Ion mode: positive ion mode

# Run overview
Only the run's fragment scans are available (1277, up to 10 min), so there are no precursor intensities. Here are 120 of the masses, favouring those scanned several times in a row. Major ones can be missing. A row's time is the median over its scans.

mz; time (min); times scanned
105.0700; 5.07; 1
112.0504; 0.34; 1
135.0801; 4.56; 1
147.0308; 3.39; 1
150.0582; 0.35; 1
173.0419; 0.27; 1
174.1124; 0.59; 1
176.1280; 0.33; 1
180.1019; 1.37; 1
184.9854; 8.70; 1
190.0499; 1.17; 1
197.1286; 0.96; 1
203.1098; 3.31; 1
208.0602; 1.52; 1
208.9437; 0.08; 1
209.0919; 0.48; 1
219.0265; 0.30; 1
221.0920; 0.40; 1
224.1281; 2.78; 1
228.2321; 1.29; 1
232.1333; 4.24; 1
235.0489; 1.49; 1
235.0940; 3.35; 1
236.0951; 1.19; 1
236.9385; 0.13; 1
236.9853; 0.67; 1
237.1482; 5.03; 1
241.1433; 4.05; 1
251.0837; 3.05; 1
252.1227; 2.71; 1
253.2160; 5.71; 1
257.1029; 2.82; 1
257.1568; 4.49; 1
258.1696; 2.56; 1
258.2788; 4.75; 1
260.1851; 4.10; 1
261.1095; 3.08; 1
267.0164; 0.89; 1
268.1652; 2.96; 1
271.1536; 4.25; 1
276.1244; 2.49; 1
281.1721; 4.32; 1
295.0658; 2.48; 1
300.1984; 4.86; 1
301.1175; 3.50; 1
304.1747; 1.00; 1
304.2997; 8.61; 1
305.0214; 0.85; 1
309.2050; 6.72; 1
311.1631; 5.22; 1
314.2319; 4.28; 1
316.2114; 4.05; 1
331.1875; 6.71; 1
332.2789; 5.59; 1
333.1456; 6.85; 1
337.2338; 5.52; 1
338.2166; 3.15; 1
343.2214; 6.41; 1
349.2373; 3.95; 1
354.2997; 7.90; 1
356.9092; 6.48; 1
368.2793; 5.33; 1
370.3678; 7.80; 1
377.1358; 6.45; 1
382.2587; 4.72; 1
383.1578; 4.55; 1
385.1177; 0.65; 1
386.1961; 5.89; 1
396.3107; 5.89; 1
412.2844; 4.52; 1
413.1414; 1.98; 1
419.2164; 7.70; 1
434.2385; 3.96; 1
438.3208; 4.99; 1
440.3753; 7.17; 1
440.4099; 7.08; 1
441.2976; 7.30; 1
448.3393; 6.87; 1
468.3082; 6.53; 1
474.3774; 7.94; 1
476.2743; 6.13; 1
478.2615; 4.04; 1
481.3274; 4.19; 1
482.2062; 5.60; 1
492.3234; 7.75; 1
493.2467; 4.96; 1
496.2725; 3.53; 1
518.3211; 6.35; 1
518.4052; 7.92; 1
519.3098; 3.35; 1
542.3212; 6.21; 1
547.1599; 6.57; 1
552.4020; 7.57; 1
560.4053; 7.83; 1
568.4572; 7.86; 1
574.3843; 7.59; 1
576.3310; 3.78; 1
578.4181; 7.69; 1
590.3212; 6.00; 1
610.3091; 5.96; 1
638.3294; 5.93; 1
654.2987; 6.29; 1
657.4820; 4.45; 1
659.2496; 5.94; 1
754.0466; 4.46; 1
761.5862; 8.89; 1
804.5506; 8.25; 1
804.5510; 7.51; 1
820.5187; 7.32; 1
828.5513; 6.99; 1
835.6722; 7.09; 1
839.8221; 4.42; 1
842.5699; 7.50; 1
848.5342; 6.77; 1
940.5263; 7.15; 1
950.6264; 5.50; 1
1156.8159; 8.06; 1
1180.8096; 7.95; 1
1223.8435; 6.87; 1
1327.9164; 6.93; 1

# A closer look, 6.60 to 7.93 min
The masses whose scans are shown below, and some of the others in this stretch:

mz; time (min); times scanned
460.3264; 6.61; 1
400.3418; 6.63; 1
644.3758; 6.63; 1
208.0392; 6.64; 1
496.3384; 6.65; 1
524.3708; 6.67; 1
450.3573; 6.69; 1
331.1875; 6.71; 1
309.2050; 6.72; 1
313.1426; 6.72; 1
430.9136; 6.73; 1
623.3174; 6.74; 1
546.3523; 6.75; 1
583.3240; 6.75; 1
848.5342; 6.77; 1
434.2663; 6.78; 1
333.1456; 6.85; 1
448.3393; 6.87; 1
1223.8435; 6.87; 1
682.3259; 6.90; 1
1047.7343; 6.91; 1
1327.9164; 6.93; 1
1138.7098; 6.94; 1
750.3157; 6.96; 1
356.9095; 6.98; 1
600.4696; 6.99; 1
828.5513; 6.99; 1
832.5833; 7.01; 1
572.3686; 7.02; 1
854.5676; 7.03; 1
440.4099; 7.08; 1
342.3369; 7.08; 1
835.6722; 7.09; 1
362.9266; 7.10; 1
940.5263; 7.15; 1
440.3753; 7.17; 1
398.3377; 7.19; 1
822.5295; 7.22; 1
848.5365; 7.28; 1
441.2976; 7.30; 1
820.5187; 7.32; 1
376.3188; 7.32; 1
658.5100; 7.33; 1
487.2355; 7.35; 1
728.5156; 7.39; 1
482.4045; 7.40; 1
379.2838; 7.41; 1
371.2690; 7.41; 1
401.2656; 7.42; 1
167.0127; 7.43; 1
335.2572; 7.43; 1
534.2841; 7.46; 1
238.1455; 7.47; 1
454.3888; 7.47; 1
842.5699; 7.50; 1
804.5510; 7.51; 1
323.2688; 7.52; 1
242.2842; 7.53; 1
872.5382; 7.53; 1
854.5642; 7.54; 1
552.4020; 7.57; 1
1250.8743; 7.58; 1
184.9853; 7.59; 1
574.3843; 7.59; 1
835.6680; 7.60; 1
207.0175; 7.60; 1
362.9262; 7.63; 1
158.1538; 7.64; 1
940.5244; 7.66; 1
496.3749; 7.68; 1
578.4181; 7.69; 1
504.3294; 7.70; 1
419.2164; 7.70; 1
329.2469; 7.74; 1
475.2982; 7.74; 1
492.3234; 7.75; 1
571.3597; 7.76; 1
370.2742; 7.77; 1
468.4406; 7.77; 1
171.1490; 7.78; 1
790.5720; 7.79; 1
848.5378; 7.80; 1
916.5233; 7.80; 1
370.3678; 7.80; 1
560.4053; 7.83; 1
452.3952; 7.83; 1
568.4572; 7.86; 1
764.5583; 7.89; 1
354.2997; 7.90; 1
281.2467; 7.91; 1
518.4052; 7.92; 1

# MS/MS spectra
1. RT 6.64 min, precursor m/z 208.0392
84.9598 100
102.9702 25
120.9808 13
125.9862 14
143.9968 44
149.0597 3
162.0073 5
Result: Likely calcium adduct ion: CaC7H10N3O2+.

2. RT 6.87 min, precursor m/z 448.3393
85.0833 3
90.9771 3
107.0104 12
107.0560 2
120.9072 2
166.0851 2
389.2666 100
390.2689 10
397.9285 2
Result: Ion C25H47NNaO4+, likely [M+Na]+ of C25H47NO4; structure open. Class: Fatty Acyls.
Peaks:
  107.0104: C4H4NaO2+
  389.2666: C22H38NaO4+

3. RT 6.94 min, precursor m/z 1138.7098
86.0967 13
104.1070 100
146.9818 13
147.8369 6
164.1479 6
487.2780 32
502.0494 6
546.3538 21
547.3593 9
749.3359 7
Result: Fragments with one fitting formula: 104.1070 C5H14NO+, 86.0967 C5H12N+. Formula: undetermined. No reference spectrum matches.

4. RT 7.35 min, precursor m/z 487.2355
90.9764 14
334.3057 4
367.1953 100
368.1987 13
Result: Ion formula probably C28H36KN2O3+. This ion alone may not settle the call.

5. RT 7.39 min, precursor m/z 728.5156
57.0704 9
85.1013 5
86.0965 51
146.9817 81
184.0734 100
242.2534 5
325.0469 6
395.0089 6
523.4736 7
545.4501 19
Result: Ion formula probably C38H76NNaO8P+.
Peaks:
  57.0704: C4H9+
  85.1013: C6H13+
  86.0965: C5H12N+
  146.9817: C2H5NaO4P+
  523.4736: C33H63O4+

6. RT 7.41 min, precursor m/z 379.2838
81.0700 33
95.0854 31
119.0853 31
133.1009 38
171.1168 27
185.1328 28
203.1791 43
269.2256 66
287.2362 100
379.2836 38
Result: Ion C23H39O4+, likely [M+H]+ of C23H38O4; structure open. Class: Glycerolipids.
Peaks:
  81.0700: C6H9+
  95.0854: C7H11+
  119.0853: C9H11+
  133.1009: C10H13+
  171.1168: C13H15+
  185.1328: C14H17+
  203.1791: C15H23+
  269.2256: C20H29+
  287.2362: C20H31O+
  379.2836: C23H39O4+ (precursor)

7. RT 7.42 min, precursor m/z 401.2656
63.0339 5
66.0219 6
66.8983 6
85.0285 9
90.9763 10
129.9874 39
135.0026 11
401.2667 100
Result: Appears at about the same time as scan 6, and together they fit one molecule, C23H38O4, as [M+H]+ there and [M+Na]+ here. The ion is then C23H38NaO4+.

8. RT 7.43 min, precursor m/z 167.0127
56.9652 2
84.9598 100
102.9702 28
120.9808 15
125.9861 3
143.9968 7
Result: Reads as inorganic or metal-containing ion.

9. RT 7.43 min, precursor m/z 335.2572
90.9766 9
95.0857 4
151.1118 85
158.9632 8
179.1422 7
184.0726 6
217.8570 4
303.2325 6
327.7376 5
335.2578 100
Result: Ion C21H35O3+, likely [M+H]+ of C21H34O3; structure open.
Peaks:
  95.0857: C7H11+
  151.1118: C10H15O+
  179.1422: C12H19O+
  303.2325: C20H31O2+
  335.2578: C21H35O3+ (precursor)
Possible structures for C21H34O3 [M+H]+ (probability):
  CCCc1oc(C=CCCCCCCCCC(=O)OC)c(C)c1C (in silico) 16%
  COC(=O)CC(C)CCC1(C)C2=C(CCC1C)C(C)(C)C(=O)CC2 3%
  not listed 81%

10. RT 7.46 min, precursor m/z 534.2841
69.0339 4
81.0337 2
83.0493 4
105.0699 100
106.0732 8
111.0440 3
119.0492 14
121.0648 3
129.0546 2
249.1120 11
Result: Fragments with one fitting formula: 105.0699 C8H9+. Tentative formulas, best first: C24H44N3O8S+, score 0.14. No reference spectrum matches.

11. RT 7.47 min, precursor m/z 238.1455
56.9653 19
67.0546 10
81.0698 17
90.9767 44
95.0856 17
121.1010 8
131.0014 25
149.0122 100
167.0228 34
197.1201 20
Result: Fragments with one fitting formula: 121.1010 C9H13+, 95.0856 C7H11+, 81.0698 C6H9+, 67.0546 C5H7+. Formula: undetermined. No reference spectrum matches.

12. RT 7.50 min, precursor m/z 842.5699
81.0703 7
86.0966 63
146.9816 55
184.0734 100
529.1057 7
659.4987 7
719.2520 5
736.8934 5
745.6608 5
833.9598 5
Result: Ion formula probably C47H82NNaO8P+.
Peaks:
  81.0703: C6H9+
  86.0966: C5H12N+
  146.9816: C2H5NaO4P+

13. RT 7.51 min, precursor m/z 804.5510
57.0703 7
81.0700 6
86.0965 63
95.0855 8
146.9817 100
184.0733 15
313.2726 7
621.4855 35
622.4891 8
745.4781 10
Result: A weak lead: PC 36:4, C44H80NO8P, [M+Na]+.
Peaks:
  57.0703: C4H9+
  81.0700: C6H9+
  86.0965: C5H12N+
  95.0855: C7H11+
  146.9817: C2H5NaO4P+
  313.2726: C19H37O3+
  745.4781: C41H71NaO8P+

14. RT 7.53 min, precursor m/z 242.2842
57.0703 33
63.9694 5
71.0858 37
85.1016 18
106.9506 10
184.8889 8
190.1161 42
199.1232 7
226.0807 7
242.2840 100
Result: Ion formula C16H36N+; adduct and structure open. Class: Organonitrogen compounds. A better scan would help confirm this.
Peaks:
  57.0703: C4H9+
  71.0858: C5H11+
  85.1016: C6H13+
  242.2840: C16H36N+ (precursor)

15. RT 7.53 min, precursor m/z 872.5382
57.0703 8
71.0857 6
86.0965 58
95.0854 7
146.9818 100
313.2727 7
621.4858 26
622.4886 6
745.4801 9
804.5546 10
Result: Fragments with one fitting formula: 95.0854 C7H11+, 86.0965 C5H12N+, 71.0857 C5H11+, 57.0703 C4H9+. Formula: undetermined. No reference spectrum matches.

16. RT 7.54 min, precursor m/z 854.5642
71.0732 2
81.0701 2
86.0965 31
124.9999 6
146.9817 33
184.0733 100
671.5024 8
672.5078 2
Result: Ion formula probably C48H82NNaO8P+. This ion alone may not settle the call.
Peaks:
  86.0965: C5H12N+
  146.9817: C2H5NaO4P+

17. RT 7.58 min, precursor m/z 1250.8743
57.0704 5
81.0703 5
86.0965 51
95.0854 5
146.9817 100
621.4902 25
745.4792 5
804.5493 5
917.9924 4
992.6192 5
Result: Fragments with one fitting formula: 86.0965 C5H12N+, 81.0703 C6H9+. Formula: undetermined. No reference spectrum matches.

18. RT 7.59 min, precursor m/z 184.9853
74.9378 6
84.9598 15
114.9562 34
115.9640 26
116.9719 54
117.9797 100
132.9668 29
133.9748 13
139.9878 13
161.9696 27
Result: Reads as inorganic or metal-containing ion.

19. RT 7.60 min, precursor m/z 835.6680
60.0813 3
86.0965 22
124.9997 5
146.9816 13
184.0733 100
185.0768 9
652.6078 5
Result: Ion formula probably C47H93N2NaO6P+.
Peaks:
  86.0965: C5H12N+
  146.9816: C2H5NaO4P+

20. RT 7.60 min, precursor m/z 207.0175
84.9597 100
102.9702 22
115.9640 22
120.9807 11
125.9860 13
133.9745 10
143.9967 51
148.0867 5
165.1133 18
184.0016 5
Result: Reads as inorganic or metal-containing ion.

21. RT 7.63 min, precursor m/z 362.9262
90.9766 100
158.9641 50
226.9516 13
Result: Reads as salt cluster ion.

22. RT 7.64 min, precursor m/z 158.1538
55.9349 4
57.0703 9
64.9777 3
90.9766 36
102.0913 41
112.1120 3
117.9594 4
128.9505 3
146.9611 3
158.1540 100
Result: Ion C9H20NO+, likely [M+H]+ of C9H19NO; structure open.
Peaks:
  57.0703: C4H9+
  102.0913: C5H12NO+
  112.1120: C7H14N+
  158.1540: C9H20NO+ (precursor)

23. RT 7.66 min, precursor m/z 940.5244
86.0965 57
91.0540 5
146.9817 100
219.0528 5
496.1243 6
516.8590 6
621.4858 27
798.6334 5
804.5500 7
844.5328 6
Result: Fragments with one fitting formula: 91.0540 C7H7+, 86.0965 C5H12N+. Formula: undetermined. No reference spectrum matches.

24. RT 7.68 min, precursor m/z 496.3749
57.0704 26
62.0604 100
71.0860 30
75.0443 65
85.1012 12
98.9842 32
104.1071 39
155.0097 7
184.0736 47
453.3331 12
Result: A weak lead: LPE O-20:0, C25H54NO6P, [M+H]+.
Peaks:
  57.0704: C4H9+
  62.0604: C2H8NO+
  71.0860: C5H11+
  75.0443: C3H7O2+
  85.1012: C6H13+
  98.9842: H4O4P+
  104.1071: C5H14NO+
  155.0097: C3H8O5P+
  184.0736: C5H15NO4P+
  453.3331: C23H50O6P+

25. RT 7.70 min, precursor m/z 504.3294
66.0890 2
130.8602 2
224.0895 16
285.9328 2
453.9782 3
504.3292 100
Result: Ion C27H47NNaO6+, likely [M+Na]+ of C27H47NO6; structure open. A better scan would help confirm this.
Peaks:
  224.0895: C9H15NNaO4+
  504.3292: C27H47NNaO6+ (precursor)

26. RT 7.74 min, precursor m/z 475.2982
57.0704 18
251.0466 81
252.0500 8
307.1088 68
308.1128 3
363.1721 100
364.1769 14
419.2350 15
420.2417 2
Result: Ion C28H44O4P+, likely [M+H]+ of C28H43O4P; structure open.
Peaks:
  57.0704: C4H9+
  251.0466: C12H12O4P+
  307.1088: C16H20O4P+
  363.1721: C20H28O4P+
  419.2350: C24H36O4P+

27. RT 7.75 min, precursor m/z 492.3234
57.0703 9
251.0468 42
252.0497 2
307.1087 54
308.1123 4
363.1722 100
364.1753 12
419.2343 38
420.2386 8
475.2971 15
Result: Elutes with scan 26, and together they fit one molecule, C28H43O4P, as [M+H]+ there and [M+NH4]+ here. [M+NH4]+ of C28H43O4P; best candidate, uncertain: bis(2,4-ditert-butylphenyl) hydrogen phosphate, CC(C)(C)c1ccc(OP(=O)(O)Oc2ccc(C(C)(C)C)cc2C(C)(C)C)c(C(C)(C)C)c1.
Peaks:
  57.0703: C4H9+
  251.0468: C12H12O4P+
  307.1087: C16H20O4P+
  363.1722: C20H28O4P+
  419.2343: C24H36O4P+
  475.2971: C28H44O4P+
Possible structures for C28H43O4P [M+NH4]+ (probability):
  bis(2,4-ditert-butylphenyl) hydrogen phosphate, CC(C)(C)c1ccc(OP(=O)(O)Oc2ccc(C(C)(C)C)cc2C(C)(C)C)c(C(C)(C)C)c1 64%
  bis(2,6-ditert-butylphenyl) hydrogen phosphate, CC(C)(C)c1cccc(C(C)(C)C)c1OP(=O)(O)Oc1c(C(C)(C)C)cccc1C(C)(C)C 4%
  bis(3,5-ditert-butylphenyl) hydrogen phosphate, CC(C)(C)c1cc(OP(=O)(O)Oc2cc(C(C)(C)C)cc(C(C)(C)C)c2)cc(C(C)(C)C)c1 3%
  not listed 29%

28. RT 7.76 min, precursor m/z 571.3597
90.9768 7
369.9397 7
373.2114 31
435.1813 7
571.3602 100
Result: Ion formula probably C32H52NaO7+. This ion alone may not settle the call.

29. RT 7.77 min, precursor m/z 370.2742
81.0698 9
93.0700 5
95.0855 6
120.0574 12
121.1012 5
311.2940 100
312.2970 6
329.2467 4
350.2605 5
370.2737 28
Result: Ion formula probably C24H36NO2+. A better scan would help confirm this. Some main peaks are unassigned, so the spectrum may be mixed.

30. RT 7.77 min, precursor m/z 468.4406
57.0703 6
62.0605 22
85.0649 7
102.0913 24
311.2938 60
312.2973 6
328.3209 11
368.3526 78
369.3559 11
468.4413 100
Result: [M+H]+ of C29H57NO3; probably CCCCCCCCCCCCCCCCCC(=O)OCCN1C(C)(C)CC(O)CC1(C)C or a near isomer. Class: Fatty Acyls.
Peaks:
  57.0703: C4H9+
  62.0605: C2H8NO+
  85.0649: C5H9O+
  102.0913: C5H12NO+
  311.2938: C20H39O2+
  328.3209: C20H42NO2+
  368.3526: C23H46NO2+
  468.4413: C29H58NO3+ (precursor)

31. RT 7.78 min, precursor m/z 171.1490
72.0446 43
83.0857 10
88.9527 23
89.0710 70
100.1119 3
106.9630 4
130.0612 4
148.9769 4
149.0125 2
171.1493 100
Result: [M+H]+ of C9H18N2O; best candidate, uncertain: 3-Cyclohexyl-1,1-dimethylurea, CN(C)C(=O)NC1CCCCC1.
Peaks:
  72.0446: C3H6NO+
  83.0857: C6H11+
  89.0710: C3H9N2O+
  100.1119: C6H14N+
  171.1493: C9H19N2O+ (precursor)
Possible structures for C9H18N2O [M+H]+ (probability):
  3-Cyclohexyl-1,1-dimethylurea, CN(C)C(=O)NC1CCCCC1 64%
  not listed 36%

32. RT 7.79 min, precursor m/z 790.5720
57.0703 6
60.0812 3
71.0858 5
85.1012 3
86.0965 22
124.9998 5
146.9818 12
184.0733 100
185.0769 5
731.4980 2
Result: Ion formula probably C44H82NNaO7P+. Class: Glycerophospholipids.
Peaks:
  57.0703: C4H9+
  71.0858: C5H11+
  86.0965: C5H12N+
  146.9818: C2H5NaO4P+

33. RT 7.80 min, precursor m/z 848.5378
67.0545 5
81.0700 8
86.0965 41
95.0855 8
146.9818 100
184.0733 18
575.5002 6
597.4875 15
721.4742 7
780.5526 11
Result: Fragments with one fitting formula: 95.0855 C7H11+, 86.0965 C5H12N+, 81.0700 C6H9+, 67.0545 C5H7+. Formula: undetermined. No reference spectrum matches.

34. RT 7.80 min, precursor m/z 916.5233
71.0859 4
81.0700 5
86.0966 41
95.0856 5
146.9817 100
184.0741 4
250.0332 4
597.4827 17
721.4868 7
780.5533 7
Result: Fragments with one fitting formula: 86.0966 C5H12N+, 81.0700 C6H9+. Formula: undetermined. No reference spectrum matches.

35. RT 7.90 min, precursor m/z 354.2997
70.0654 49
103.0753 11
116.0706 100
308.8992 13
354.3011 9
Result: Ion formula C21H40NO3+; adduct and structure open. Class: Carboxylic acids and derivatives.
Peaks:
  70.0654: C4H8N+
  103.0753: C5H11O2+
  116.0706: C5H10NO2+
  354.3011: C21H40NO3+ (precursor)

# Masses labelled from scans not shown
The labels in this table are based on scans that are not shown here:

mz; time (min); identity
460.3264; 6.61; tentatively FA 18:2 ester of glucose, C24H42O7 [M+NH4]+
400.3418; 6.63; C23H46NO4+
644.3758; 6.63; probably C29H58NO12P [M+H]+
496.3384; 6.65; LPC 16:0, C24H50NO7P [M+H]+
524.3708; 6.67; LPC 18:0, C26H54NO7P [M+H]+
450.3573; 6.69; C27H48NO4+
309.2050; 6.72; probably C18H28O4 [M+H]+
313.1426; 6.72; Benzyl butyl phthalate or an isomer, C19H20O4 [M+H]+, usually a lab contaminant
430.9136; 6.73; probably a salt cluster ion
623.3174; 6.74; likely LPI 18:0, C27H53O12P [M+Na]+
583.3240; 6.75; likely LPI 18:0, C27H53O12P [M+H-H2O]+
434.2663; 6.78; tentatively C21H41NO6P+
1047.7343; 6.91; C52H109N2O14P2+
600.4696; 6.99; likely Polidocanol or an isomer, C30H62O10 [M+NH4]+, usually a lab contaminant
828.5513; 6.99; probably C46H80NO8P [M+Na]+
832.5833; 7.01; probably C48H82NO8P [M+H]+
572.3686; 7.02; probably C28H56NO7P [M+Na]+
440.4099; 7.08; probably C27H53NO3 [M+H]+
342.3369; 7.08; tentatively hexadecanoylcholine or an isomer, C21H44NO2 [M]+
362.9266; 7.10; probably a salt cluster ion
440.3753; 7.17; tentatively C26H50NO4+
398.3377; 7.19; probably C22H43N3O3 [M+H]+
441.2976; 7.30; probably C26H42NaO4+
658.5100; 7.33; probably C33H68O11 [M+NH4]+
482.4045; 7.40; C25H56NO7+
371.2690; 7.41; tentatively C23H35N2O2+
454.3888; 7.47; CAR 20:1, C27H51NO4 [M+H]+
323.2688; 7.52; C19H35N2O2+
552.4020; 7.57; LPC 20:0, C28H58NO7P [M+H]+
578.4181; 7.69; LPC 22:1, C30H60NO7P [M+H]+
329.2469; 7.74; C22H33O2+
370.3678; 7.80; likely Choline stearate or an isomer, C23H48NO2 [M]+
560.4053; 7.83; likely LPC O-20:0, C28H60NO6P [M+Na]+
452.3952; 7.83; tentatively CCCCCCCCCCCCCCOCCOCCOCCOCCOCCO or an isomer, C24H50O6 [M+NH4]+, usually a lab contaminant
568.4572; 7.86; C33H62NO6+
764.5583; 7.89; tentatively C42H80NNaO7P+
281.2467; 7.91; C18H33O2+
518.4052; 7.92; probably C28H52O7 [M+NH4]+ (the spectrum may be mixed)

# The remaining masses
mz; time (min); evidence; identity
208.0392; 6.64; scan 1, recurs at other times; probably a calcium adduct ion (perhaps background, or a peak's tail)
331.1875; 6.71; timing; probably [M+Na]+ of the molecule that gives 309.2050 (C18H28O4)
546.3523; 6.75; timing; probably [M+Na]+ of the molecule that gives 524.3708 (LPC 18:0)
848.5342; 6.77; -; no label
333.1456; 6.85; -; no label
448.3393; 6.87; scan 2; probably C25H47NO4 [M+Na]+
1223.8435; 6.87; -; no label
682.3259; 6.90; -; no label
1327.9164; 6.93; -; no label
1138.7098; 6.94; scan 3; no label
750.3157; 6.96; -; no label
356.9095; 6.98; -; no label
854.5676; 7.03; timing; probably [M+Na]+ of the molecule that gives 832.5833 (C48H82NO8P)
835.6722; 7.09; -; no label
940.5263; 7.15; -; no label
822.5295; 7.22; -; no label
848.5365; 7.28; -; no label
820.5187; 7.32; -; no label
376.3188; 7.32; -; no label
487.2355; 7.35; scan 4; tentatively C28H36KN2O3+
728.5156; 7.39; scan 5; tentatively C38H76NNaO8P+
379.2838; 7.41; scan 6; probably C23H38O4 [M+H]+
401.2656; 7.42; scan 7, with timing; probably [M+Na]+ of the molecule that gives 379.2838 (C23H38O4)
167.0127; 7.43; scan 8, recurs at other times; probably an inorganic or metal-containing ion (perhaps background, or a peak's tail)
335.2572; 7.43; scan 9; probably C21H34O3 [M+H]+
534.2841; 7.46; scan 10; no label
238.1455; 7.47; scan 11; no label
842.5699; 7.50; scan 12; tentatively C47H82NNaO8P+
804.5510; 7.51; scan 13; tentatively PC 36:4, C44H80NO8P [M+Na]+
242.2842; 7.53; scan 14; probably C16H36N+
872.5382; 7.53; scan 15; no label
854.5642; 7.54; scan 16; tentatively C48H82NNaO8P+
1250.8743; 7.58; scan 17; no label
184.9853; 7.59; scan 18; probably an inorganic or metal-containing ion
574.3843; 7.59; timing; probably [M+Na]+ of the molecule that gives 552.4020 (LPC 20:0)
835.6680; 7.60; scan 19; tentatively C47H93N2NaO6P+
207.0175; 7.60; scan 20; probably an inorganic or metal-containing ion
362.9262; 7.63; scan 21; probably a salt cluster ion
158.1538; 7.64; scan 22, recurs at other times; probably C9H19NO [M+H]+ (perhaps background, or a peak's tail)
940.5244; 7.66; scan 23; no label
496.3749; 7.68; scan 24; tentatively LPE O-20:0, C25H54NO6P [M+H]+
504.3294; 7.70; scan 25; probably C27H47NO6 [M+Na]+
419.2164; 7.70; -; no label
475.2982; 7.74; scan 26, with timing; probably [M+H]+ of the molecule that gives 492.3234 (C28H43O4P), usually a lab contaminant
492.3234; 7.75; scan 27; tentatively bis(2,4-ditert-butylphenyl) hydrogen phosphate, C28H43O4P [M+NH4]+, usually a lab contaminant
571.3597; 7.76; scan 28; tentatively C32H52NaO7+
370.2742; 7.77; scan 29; tentatively C24H36NO2+ (the spectrum may be mixed)
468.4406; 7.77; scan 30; likely CCCCCCCCCCCCCCCCCC(=O)OCCN1C(C)(C)CC(O)CC1(C)C or an isomer, C29H57NO3 [M+H]+, usually a lab contaminant
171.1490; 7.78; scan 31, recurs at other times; tentatively 3-Cyclohexyl-1,1-dimethylurea, C9H18N2O [M+H]+ (perhaps background, or a peak's tail)
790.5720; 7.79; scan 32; tentatively C44H82NNaO7P+
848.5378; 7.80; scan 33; no label
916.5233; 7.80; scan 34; no label
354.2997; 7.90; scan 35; C21H40NO3+

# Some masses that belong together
- At 6.67 min, 2 masses probably come from one molecule, LPC 18:0 (C26H54NO7P): 524.3708 [M+H]+ and 546.3523 [M+Na]+.
- At 6.72 min, 2 masses probably come from one molecule, C18H28O4: 309.2050 [M+H]+ and 331.1875 [M+Na]+.
- At 7.01 min, 2 masses probably come from one molecule, C48H82NO8P: 832.5833 [M+H]+ and 854.5676 [M+Na]+.
- At 7.41 min, 2 masses probably come from one molecule, C23H38O4: 379.2838 [M+H]+ and 401.2656 [M+Na]+.
- At 7.57 min, 2 masses probably come from one molecule, LPC 20:0 (C28H58NO7P): 552.4020 [M+H]+ and 574.3843 [M+Na]+.
- At 7.75 min, 2 masses probably come from one molecule, tentatively bis(2,4-ditert-butylphenyl) hydrogen phosphate (C28H43O4P), usually a lab contaminant: 492.3234 [M+NH4]+ and 475.2982 [M+H]+.